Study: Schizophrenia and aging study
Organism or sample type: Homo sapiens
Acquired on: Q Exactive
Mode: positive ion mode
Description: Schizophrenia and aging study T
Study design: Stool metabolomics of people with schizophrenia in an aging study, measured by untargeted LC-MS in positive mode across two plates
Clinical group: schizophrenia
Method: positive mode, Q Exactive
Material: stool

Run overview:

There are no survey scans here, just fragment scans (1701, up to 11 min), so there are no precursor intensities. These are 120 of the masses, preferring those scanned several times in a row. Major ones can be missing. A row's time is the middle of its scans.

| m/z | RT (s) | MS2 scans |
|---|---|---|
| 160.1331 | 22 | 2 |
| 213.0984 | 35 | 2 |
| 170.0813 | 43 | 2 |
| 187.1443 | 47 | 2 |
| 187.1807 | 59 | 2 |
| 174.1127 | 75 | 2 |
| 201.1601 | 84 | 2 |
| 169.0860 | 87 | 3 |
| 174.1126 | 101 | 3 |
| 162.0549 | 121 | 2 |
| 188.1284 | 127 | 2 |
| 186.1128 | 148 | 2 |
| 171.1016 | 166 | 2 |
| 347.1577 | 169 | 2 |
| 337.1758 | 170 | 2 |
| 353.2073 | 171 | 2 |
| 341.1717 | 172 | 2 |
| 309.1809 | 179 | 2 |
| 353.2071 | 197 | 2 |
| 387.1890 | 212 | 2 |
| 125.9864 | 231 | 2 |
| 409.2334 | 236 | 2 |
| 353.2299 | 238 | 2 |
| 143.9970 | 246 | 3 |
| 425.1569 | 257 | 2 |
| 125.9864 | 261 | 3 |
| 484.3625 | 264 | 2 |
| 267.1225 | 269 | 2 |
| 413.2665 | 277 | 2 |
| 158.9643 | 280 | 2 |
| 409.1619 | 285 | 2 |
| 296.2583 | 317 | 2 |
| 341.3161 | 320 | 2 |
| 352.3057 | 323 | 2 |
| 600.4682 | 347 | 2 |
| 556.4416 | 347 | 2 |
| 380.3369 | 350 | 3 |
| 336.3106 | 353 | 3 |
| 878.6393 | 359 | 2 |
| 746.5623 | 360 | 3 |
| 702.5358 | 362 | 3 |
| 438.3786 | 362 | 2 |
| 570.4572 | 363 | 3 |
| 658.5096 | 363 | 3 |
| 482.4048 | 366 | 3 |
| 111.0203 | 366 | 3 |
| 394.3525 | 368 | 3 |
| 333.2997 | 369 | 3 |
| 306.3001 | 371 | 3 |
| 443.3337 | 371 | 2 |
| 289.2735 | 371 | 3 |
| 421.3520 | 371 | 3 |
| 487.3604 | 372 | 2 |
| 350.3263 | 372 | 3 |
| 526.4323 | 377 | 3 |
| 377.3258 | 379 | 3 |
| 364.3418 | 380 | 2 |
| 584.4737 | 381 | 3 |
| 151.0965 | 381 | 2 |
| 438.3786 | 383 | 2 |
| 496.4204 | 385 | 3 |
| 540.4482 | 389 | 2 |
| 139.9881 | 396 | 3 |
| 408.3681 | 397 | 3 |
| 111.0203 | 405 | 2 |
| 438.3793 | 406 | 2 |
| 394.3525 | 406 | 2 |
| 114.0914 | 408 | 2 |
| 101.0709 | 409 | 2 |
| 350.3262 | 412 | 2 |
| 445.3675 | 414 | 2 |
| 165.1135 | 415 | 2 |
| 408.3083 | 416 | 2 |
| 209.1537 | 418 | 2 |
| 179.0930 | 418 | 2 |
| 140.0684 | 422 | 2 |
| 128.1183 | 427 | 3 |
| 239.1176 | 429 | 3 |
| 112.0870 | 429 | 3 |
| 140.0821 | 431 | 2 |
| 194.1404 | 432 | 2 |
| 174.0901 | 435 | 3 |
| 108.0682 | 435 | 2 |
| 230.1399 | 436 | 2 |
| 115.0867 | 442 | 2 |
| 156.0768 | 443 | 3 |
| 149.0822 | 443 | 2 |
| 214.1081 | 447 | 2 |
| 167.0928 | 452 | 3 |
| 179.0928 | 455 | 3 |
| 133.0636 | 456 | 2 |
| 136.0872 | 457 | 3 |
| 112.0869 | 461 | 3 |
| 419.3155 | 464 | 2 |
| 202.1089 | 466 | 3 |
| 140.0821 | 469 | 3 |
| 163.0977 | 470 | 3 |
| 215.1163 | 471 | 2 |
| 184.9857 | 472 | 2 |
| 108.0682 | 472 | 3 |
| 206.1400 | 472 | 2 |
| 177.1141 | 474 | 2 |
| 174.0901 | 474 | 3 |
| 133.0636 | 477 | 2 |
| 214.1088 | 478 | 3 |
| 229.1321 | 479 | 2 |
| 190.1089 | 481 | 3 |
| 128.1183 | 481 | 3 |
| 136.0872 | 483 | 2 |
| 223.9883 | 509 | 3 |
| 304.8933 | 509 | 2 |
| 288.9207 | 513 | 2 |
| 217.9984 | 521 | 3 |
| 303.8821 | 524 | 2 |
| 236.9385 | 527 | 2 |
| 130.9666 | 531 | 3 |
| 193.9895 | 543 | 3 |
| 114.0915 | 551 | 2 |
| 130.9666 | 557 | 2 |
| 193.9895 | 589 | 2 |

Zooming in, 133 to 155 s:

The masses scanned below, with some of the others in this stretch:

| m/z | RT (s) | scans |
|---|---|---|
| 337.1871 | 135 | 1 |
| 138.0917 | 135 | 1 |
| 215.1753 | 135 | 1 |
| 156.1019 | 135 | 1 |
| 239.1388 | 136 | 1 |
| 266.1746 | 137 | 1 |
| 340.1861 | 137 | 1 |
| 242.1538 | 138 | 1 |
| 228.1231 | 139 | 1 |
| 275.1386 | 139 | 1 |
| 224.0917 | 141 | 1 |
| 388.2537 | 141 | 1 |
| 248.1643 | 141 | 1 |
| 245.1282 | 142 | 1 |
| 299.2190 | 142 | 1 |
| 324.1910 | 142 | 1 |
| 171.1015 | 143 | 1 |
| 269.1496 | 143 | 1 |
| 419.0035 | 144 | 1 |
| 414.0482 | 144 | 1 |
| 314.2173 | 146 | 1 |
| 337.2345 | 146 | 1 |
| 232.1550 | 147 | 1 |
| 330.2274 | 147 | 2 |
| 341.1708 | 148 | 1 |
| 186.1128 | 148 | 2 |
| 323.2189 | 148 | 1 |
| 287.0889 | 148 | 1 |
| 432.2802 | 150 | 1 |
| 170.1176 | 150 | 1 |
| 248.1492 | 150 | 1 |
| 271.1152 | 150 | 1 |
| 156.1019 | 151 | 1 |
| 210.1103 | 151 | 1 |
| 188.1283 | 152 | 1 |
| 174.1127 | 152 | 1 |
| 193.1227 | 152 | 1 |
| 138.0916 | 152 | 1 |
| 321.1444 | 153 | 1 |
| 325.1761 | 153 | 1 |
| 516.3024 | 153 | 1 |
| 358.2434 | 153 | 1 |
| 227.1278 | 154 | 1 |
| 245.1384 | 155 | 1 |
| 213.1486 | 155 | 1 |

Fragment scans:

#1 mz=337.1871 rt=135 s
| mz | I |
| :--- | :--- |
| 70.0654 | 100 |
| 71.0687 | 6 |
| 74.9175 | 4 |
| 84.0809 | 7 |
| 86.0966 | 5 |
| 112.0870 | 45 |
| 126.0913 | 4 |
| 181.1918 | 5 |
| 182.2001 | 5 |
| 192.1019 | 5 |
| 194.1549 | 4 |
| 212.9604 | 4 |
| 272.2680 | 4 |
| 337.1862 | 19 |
Likely Hydroxychloroquine, CCN(CCO)CCCC(C)Nc1ccnc2cc(Cl)ccc12 (C18H26ClN3O, [M+H]+). The selected precursor is its M+1 isotope peak.

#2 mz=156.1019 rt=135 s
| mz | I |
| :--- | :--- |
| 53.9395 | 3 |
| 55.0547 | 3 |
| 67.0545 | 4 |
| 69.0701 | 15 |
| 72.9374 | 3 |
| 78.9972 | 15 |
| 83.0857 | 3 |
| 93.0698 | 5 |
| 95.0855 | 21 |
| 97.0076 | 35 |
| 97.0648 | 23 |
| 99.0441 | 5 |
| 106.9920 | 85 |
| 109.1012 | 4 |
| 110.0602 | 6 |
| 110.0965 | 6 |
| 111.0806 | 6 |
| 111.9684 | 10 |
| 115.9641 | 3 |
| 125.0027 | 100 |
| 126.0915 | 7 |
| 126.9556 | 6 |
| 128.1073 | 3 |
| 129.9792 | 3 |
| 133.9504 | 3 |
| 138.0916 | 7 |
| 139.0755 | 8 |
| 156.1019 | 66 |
The ion is C8H14NO2+. Much of the strong signal is not assigned to this ion.

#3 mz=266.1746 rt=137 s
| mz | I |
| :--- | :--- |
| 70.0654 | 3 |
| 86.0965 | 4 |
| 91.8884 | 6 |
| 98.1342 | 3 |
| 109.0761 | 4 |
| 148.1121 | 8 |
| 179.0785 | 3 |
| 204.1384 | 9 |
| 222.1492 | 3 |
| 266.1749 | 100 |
Ion formula probably C15H24NO3+.
Assigned peaks: 70.0654 C4H8N+ | 86.0965 C5H12N+ | 148.1121 C10H14N+ | 204.1384 C13H18NO+ (C2H6O2 lost) | 222.1492 C13H20NO2+ (C2H4O lost) | 266.1749 C15H24NO3+ (precursor)

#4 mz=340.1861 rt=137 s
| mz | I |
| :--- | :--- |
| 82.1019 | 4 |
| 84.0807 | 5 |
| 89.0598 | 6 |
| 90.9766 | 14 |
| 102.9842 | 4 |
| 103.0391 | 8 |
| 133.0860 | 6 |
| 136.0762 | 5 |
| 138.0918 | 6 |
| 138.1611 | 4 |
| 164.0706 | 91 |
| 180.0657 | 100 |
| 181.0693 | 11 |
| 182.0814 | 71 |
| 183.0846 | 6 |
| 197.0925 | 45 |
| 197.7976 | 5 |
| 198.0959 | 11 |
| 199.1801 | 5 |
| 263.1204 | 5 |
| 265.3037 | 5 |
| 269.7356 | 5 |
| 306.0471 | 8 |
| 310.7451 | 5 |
Ion formula probably C16H26N3O5+.
Assigned peaks: 84.0807 C5H10N+ | 89.0598 C4H9O2+ | 103.0391 C4H7O3+ | 133.0860 C6H13O3+ | 136.0762 C8H10NO+ | 138.0918 C8H12NO+ | 164.0706 C9H10NO2+ | 180.0657 C9H10NO3+ | 182.0814 C9H12NO3+ | 197.0925 C9H13N2O3+ | 199.1801 C11H23N2O+

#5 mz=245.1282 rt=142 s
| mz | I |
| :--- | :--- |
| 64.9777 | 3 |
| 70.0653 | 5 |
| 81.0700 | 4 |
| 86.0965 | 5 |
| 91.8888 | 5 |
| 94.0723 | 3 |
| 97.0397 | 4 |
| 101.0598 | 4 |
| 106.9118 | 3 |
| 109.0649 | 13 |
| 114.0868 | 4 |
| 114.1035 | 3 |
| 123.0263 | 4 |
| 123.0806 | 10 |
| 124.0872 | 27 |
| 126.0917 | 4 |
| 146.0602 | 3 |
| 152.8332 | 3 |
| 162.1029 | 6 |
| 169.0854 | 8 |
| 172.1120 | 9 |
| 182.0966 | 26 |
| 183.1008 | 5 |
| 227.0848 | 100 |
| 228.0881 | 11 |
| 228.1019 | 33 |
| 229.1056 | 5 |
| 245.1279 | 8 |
Ion formula probably C14H17N2O2+.

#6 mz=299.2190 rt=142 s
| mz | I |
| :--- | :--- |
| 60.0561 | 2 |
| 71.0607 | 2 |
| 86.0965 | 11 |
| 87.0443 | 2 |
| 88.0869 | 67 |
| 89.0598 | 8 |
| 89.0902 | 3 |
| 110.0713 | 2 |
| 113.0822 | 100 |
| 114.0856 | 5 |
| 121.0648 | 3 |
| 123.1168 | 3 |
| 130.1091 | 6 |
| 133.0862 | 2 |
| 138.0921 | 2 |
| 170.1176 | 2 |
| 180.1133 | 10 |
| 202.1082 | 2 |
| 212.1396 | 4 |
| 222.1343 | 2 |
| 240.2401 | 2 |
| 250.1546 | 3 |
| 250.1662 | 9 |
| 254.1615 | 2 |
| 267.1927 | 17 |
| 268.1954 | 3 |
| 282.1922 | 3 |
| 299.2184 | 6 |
Neutral losses: CH4O to 267.1927. Tentative formulas, best first: C13H27N6O2+ 0.53. Top candidate: [M+H]+ of C13H26N6O2. If C13H27N6O2+: fragment formulas: 267.1927 C12H23N6O+, 250.1662 C12H20N5O+, 212.1396 C10H18N3O2+, 180.1133 C9H14N3O+, 113.0822 C4H9N4+, 88.0869 C3H10N3+, 86.0965 C5H12N+.

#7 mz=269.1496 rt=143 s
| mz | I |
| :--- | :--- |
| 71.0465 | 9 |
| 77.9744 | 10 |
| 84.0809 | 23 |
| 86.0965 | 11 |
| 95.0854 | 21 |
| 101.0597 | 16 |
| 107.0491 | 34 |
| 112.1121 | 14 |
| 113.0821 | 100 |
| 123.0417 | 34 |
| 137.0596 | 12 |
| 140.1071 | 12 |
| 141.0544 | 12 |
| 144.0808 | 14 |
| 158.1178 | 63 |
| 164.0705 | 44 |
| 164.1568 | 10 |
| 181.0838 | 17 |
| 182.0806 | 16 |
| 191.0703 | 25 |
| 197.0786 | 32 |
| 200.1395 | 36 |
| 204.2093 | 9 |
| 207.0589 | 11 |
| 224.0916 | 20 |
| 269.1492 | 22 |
C13H21N2O4+; most likely C13H17NO4 as [M+NH4]+. No structure assigned. A better scan would help confirm this.
Assigned peaks: 84.0809 C5H10N+ | 86.0965 C5H12N+ | 95.0854 C7H11+ | 101.0597 C5H9O2+ | 107.0491 C7H7O+ | 112.1121 C7H14N+ | 137.0596 C8H9O2+ | 140.1071 C8H14NO+ | 141.0544 C7H9O3+ | 144.0808 C10H10N+ | 158.1178 C8H16NO2+ | 164.0705 C9H10NO2+ | 182.0806 C9H12NO3+ (C4H9NO lost) | 191.0703 C11H11O3+ | 224.0916 C11H14NO4+ (C2H7N lost) | 269.1492 C13H21N2O4+ (precursor)

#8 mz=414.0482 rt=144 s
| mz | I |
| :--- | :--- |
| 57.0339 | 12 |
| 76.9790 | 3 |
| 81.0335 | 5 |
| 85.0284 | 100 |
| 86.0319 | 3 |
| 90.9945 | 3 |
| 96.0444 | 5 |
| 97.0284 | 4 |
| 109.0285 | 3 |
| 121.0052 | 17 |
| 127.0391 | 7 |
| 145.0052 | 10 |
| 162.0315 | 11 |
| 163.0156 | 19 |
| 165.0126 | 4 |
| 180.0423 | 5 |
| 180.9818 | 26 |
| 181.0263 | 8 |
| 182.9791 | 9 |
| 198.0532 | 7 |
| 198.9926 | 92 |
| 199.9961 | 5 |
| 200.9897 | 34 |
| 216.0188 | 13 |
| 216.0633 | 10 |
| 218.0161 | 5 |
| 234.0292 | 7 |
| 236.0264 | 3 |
[M+NH4]+ of C12H19Cl3O8; probably Sucralose, OCC1OC(OC2(CCl)OC(CCl)C(O)C2O)C(O)C(O)C1Cl or a near isomer.
Candidates for C12H19Cl3O8 [M+NH4]+, with the chance of each: Sucralose, OCC1OC(OC2(CCl)OC(CCl)C(O)C2O)C(O)C(O)C1Cl: 0.46 | OCC1OC(CCl)(OC2OC(CCl)C(Cl)C(O)C2O)C(O)C1O: 0.08 | OC1C(CCl)OC(OC2(CCl)OC(CCl)C(O)C2O)C(O)C1O: 0.06 | OCC1(OC2OC(CCl)C(Cl)C(O)C2O)OC(CCl)C(O)C1O: 0.05 | something else: 0.35
Assigned peaks: 57.0339 C3H5O+ | 81.0335 C5H5O+ | 85.0284 C4H5O2+ | 97.0284 C5H5O2+ | 121.0052 C4H6ClO2+ | 127.0391 C6H7O3+ | 145.0052 C6H6ClO2+ | 162.0315 C6H9ClNO2+ | 163.0156 C6H8ClO3+ | 180.0423 C6H11ClNO3+ | 180.9818 C6H7Cl2O2+ | 181.0263 C6H10ClO4+ | 198.0532 C6H13ClNO4+ | 198.9926 C6H9Cl2O3+ | 216.0188 C6H12Cl2NO3+ | 216.0633 C6H15ClNO5+ | 234.0292 C6H14Cl2NO4+

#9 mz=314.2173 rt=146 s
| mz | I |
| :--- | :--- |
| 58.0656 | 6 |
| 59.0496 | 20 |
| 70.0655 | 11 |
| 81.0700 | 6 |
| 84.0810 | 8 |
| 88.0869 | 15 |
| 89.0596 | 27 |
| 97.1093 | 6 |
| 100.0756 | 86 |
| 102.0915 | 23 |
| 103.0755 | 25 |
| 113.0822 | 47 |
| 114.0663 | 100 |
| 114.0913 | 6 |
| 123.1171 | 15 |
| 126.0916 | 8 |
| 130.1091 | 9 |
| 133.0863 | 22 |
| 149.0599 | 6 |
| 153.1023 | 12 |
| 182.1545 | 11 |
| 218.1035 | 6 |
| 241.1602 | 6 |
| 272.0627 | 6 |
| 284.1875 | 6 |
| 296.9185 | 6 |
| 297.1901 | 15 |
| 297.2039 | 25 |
The ion is C13H32NO7+. Class: Organooxygen compounds. A better scan would help confirm this.
Assigned peaks: 59.0496 C3H7O+ | 81.0700 C6H9+ | 89.0596 C4H9O2+ | 103.0755 C5H11O2+ | 123.1171 C9H15+ | 133.0863 C6H13O3+ | 149.0599 C9H9O2+ | 182.1545 C11H20NO+ | 297.1901 C13H29O7+ (NH3 lost)

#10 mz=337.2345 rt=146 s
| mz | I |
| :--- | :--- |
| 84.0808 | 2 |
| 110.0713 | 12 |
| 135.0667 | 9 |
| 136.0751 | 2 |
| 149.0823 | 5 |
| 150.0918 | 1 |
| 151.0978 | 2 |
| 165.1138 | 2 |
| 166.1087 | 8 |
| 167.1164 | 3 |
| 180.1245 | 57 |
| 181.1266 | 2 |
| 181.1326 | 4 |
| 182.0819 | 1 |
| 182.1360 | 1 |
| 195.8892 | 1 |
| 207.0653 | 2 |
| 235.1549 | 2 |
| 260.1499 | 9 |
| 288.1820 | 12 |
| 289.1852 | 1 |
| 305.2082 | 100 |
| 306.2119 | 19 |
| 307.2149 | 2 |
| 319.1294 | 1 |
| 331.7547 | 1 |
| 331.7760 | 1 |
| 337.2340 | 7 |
Neutral losses: CH4O to 305.2082. Low-mass fragments fit 166.1087 C7H12N5+, 135.0667 C6H7N4+, 110.0713 C5H8N3+. Tentative formulas, best first: C16H29N6O2+ 0.14.

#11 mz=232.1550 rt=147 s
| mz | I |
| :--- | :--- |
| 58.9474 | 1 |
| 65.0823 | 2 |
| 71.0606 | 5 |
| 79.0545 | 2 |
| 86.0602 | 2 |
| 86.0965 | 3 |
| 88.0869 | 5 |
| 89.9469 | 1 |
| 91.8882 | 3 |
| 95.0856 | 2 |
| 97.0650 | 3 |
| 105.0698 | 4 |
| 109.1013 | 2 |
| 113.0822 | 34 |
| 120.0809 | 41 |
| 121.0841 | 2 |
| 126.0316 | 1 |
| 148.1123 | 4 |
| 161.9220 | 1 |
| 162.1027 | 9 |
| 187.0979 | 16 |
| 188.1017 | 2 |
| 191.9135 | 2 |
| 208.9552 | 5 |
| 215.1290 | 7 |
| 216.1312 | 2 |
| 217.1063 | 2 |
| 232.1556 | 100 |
Ion formula probably C11H22NO4+. A better scan would help confirm this.

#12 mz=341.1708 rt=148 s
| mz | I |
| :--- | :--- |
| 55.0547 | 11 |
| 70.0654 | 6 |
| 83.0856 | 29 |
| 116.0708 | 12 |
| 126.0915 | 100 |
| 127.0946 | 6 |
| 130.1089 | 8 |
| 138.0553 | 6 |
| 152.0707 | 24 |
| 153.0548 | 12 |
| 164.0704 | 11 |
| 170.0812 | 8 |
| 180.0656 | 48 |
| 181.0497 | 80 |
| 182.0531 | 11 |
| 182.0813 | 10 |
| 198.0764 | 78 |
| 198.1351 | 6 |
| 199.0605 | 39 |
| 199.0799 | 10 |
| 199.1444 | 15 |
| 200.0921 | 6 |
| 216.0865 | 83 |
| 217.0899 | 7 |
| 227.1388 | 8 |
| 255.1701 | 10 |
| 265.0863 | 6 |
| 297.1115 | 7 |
Ion formula probably C16H25N2O6+.
Assigned peaks: 55.0547 C4H7+ | 70.0654 C4H8N+ | 83.0856 C6H11+ | 116.0708 C5H10NO2+ | 126.0915 C7H12NO+ | 138.0553 C7H8NO2+ | 152.0707 C8H10NO2+ | 153.0548 C8H9O3+ | 164.0704 C9H10NO2+ | 170.0812 C8H12NO3+ | 180.0656 C9H10NO3+ | 181.0497 C9H9O4+ | 182.0813 C9H12NO3+ | 198.0764 C9H12NO4+ | 199.0605 C9H11O5+ | 199.1444 C10H19N2O2+ | 200.0921 C9H14NO4+ | 216.0865 C9H14NO5+ | 227.1388 C11H19N2O3+ | 255.1701 C13H23N2O3+ (C3H2O3 lost)

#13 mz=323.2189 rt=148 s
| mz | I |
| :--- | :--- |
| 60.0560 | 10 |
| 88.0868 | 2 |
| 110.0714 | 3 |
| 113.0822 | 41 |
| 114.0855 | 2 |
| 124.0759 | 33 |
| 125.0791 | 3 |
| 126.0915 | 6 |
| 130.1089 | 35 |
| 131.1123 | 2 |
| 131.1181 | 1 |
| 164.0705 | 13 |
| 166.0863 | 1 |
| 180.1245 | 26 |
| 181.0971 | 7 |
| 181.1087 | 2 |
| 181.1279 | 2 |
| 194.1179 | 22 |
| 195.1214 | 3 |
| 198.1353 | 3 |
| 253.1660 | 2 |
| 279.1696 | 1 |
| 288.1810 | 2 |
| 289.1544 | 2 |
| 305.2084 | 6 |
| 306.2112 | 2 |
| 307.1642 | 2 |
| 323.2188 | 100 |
Neutral losses: H2O to 305.2084. Tentative formulas, best first: C15H27N6O2+ 0.83. Top candidate: [M+H]+ of C15H26N6O2. If C15H27N6O2+: fragment formulas: 305.2084 C15H25N6O+, 253.1660 C12H21N4O2+, 198.1353 C8H16N5O+, 194.1179 C11H16NO2+, 181.1087 C8H13N4O+, 181.0971 C9H13N2O2+, 180.1245 C8H14N5+, 164.0705 C9H10NO2+, 126.0915 C7H12NO+, 124.0759 C7H10NO+, 113.0822 C4H9N4+, 110.0714 C5H8N3+, 88.0868 C3H10N3+.

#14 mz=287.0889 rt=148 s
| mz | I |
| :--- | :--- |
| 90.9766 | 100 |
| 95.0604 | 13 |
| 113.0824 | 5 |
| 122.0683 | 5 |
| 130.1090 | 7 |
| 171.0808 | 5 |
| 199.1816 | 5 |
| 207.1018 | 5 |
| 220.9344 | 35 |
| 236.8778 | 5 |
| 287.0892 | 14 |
The ion is C14H16NaO5+. Another ion of the same compound would help confirm this. Much of the strong signal is not assigned to this ion.

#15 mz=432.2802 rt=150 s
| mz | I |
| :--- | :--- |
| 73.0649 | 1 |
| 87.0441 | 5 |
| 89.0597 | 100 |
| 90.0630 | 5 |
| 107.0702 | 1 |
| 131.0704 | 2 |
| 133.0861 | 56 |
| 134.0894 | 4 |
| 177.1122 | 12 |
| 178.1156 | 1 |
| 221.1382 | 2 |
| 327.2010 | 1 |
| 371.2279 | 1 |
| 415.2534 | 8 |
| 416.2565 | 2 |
Likely Nonaethylene glycol, OCCOCCOCCOCCOCCOCCOCCOCCOCCO (C18H38O10, [M+NH4]+).
Candidates for C18H38O10 [M+NH4]+, with the chance of each: Nonaethylene glycol, OCCOCCOCCOCCOCCOCCOCCOCCOCCO: 0.88 | something else: 0.12
Assigned peaks: 87.0441 C4H7O2+ | 89.0597 C4H9O2+ (*CCOCCO) | 133.0861 C6H13O3+ (*CCOCCOCCO) | 177.1122 C8H17O4+ (*CCOCCOCCOCCO) | 415.2534 C18H39O10+ (NH3 lost)

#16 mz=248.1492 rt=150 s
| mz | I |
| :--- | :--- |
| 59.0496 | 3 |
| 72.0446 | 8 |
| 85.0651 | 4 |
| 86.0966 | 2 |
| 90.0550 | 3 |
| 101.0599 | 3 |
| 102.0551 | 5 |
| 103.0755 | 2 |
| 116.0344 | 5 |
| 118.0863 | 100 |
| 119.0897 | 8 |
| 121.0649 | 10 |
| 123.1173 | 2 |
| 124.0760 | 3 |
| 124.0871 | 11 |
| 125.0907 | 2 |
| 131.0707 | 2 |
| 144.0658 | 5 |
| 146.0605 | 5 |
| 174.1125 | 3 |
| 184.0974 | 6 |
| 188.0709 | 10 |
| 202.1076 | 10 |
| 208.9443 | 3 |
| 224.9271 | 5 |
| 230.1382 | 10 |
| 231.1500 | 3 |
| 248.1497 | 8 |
Likely CCOC(=O)CCNC(=O)C(O)C(C)(C)CO (C11H21NO5, [M+H]+).
Candidates for C11H21NO5 [M+H]+, with the chance of each: CCOC(=O)CCNC(=O)C(O)C(C)(C)CO: 0.72 | something else: 0.28
Assigned peaks: 72.0446 C3H6NO+ | 85.0651 C5H9O+ | 102.0551 C4H8NO2+ | 116.0344 C4H6NO3+ | 118.0863 C5H12NO2+ (*NCCC(=O)OCC) | 121.0649 C8H9O+ | 144.0658 C6H10NO3+ | 146.0605 C9H8NO+ | 184.0974 C9H14NO3+ | 202.1076 C9H16NO4+ (C2H6O lost) | 230.1382 C11H20NO4+ (H2O lost) | 248.1497 C11H22NO5+ (precursor)

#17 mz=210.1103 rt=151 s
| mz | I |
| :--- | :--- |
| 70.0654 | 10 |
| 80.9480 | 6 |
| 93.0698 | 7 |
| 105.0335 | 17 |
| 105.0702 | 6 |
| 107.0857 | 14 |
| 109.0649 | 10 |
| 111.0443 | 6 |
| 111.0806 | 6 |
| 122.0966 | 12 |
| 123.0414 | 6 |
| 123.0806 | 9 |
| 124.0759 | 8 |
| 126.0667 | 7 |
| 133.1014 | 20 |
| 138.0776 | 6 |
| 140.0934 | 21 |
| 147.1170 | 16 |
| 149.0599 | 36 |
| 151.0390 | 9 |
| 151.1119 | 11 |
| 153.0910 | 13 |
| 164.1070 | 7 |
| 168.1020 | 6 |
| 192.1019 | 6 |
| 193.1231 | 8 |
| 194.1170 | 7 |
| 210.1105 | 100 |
The ion is C9H17NNaO3+. Another ion of the same compound would help confirm this.

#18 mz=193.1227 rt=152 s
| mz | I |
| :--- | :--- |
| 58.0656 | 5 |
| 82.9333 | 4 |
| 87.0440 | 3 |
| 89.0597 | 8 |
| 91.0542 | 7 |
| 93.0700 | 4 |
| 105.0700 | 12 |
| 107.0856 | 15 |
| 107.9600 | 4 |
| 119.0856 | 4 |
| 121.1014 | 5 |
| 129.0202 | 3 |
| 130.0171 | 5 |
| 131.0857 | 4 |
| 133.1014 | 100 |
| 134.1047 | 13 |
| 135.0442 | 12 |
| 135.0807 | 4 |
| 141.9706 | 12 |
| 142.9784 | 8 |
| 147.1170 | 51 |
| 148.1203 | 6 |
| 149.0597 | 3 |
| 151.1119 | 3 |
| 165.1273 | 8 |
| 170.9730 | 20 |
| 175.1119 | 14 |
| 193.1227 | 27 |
C12H17O2+; most likely C12H16O2 as [M+H]+. No structure assigned.
Assigned peaks: 91.0542 C7H7+ | 93.0700 C7H9+ | 105.0700 C8H9+ (C4H8O2 lost) | 107.0856 C8H11+ (C4H6O2 lost) | 121.1014 C9H13+ (C3H4O2 lost) | 131.0857 C10H11+ (C2H6O2 lost) | 133.1014 C10H13+ (C2H4O2 lost) | 135.0442 C8H7O2+ (C4H10 lost) | 147.1170 C11H15+ (CH2O2 lost) | 165.1273 C11H17O+ (CO lost) | 175.1119 C12H15O+ (H2O lost) | 193.1227 C12H17O2+ (precursor)

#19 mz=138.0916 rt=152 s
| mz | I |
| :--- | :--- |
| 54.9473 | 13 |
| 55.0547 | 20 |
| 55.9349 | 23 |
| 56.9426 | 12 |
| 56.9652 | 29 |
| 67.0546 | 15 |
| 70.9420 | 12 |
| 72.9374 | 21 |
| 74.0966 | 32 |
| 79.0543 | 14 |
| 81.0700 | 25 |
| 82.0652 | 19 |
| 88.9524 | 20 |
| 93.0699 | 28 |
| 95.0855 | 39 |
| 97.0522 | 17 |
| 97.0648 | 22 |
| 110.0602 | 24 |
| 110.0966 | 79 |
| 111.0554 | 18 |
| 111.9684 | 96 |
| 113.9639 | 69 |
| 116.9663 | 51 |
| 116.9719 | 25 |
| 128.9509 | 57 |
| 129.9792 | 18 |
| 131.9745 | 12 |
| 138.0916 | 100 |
Ion formula probably C8H12NO+. A better scan would help confirm this. Much of the strong signal is not assigned to this ion.

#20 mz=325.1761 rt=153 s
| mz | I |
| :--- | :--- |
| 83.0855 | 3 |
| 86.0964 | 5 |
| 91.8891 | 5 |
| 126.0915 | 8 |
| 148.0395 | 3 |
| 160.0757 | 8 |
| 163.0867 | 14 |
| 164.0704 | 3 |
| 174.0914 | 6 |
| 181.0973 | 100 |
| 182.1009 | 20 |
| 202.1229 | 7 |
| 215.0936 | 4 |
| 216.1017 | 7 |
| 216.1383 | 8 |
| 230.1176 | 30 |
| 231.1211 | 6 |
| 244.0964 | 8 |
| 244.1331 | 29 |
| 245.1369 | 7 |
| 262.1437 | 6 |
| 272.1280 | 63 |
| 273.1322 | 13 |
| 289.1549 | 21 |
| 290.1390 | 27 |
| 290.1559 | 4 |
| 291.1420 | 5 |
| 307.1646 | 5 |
The ion is C16H25N2O5+.
Assigned peaks: 86.0964 C5H12N+ | 126.0915 C7H12NO+ | 160.0757 C10H10NO+ | 163.0867 C9H11N2O+ | 174.0914 C11H12NO+ | 181.0973 C9H13N2O2+ | 202.1229 C13H16NO+ | 216.1017 C13H14NO2+ | 216.1383 C14H18NO+ | 230.1176 C14H16NO2+ | 244.0964 C14H14NO3+ | 244.1331 C15H18NO2+ | 262.1437 C15H20NO3+ (CH5NO2 lost) | 272.1280 C16H18NO3+ (2 H2O + NH3 lost) | 289.1549 C16H21N2O3+ (2 H2O lost) | 290.1390 C16H20NO4+ (H2O + NH3 lost) | 307.1646 C16H23N2O4+ (H2O lost)

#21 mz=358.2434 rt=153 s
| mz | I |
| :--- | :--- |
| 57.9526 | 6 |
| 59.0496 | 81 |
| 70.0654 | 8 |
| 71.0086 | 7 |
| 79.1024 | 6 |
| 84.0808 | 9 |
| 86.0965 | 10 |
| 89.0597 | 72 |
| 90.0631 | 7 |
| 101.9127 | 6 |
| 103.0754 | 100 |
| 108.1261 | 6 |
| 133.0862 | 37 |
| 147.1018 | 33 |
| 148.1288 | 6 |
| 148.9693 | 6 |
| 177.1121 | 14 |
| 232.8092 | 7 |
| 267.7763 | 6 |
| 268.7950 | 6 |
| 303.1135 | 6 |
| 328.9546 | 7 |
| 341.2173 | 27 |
Likely COCCOCCOCCOCCOCCOCCOCCO (C15H32O8, [M+NH4]+).
Candidates for C15H32O8 [M+NH4]+, with the chance of each: COCCOCCOCCOCCOCCOCCOCCO: 0.77 | something else: 0.23
Assigned peaks: 59.0496 C3H7O+ | 89.0597 C4H9O2+ | 103.0754 C5H11O2+ (*CCOCCOC) | 133.0862 C6H13O3+ | 147.1018 C7H15O3+ (*CCOCCOCCOC) | 177.1121 C8H17O4+ | 341.2173 C15H33O8+ (NH3 lost)

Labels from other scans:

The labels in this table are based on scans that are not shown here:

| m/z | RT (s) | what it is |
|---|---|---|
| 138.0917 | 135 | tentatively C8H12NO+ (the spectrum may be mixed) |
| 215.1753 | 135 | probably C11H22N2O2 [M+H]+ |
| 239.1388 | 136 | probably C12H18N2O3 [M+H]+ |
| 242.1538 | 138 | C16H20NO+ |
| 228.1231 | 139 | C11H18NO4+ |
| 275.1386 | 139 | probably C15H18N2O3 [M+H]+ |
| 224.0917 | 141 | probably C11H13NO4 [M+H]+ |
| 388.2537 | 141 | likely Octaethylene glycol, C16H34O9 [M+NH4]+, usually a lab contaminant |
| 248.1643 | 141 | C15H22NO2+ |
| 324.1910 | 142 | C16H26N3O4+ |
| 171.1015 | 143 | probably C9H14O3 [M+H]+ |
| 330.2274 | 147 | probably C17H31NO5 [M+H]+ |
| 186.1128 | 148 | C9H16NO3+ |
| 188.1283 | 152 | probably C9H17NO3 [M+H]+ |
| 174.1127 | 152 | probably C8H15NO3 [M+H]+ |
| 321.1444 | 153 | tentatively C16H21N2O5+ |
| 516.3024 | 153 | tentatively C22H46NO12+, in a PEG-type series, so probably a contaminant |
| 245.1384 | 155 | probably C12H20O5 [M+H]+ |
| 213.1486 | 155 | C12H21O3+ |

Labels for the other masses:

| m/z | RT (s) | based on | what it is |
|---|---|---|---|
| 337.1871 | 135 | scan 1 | perhaps an isotope peak of C18H27ClN3O+ |
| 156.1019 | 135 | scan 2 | probably C8H14NO2+ (the spectrum may be mixed) |
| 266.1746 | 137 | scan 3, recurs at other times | tentatively C15H24NO3+ (perhaps background, or a peak's tail) |
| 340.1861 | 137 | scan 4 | tentatively C16H26N3O5+ |
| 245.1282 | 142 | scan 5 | tentatively C14H17N2O2+ |
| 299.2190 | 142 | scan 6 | not assigned |
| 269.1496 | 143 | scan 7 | probably C13H17NO4 [M+NH4]+ |
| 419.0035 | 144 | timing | probably [M+Na]+ of the molecule that gives 414.0482 (likely Sucralose or an isomer) |
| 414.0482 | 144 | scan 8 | likely Sucralose or an isomer, C12H19Cl3O8 [M+NH4]+ |
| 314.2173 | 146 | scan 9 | probably C13H32NO7+ |
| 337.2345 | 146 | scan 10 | not assigned |
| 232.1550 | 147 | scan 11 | tentatively C11H22NO4+ |
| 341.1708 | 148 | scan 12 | tentatively C16H25N2O6+ |
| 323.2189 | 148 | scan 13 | not assigned |
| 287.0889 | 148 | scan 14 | probably C14H16NaO5+ (the spectrum may be mixed) |
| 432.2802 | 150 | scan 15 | likely Nonaethylene glycol, C18H38O10 [M+NH4]+, usually a lab contaminant |
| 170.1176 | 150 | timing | probably [M+H-H2O]+ of the molecule that gives 188.1283 (C9H17NO3) |
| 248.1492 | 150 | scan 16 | likely CCOC(=O)CCNC(=O)C(O)C(C)(C)CO, C11H21NO5 [M+H]+ |
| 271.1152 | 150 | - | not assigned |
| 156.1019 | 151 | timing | probably [M+H-H2O]+ of the molecule that gives 174.1127 (C8H15NO3) |
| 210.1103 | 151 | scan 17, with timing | probably [M+Na]+ of the molecule that gives 188.1283 (C9H17NO3) |
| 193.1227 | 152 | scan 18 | probably C12H16O2 [M+H]+ |
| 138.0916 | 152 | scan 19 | tentatively C8H12NO+ (the spectrum may be mixed) |
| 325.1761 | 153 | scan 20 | C16H25N2O5+ |
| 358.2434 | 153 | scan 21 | likely COCCOCCOCCOCCOCCOCCOCCO, C15H32O8 [M+NH4]+, usually a lab contaminant |
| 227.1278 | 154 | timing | probably [M+H-H2O]+ of the molecule that gives 245.1384 (C12H20O5) |

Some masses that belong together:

- At 144 s, 2 masses probably come from one molecule, likely Sucralose or an isomer (C12H19Cl3O8): 414.0482 [M+NH4]+ and 419.0035 [M+Na]+.
- At 152 s, 3 masses probably come from one molecule, C9H17NO3: 188.1283 [M+H]+, 210.1103 [M+Na]+ and 170.1176 [M+H-H2O]+.
- At 152 s, 2 masses probably come from one molecule, C8H15NO3: 174.1127 [M+H]+ and 156.1019 [M+H-H2O]+.
- At 155 s, 2 masses probably come from one molecule, C12H20O5: 245.1384 [M+H]+ and 227.1278 [M+H-H2O]+.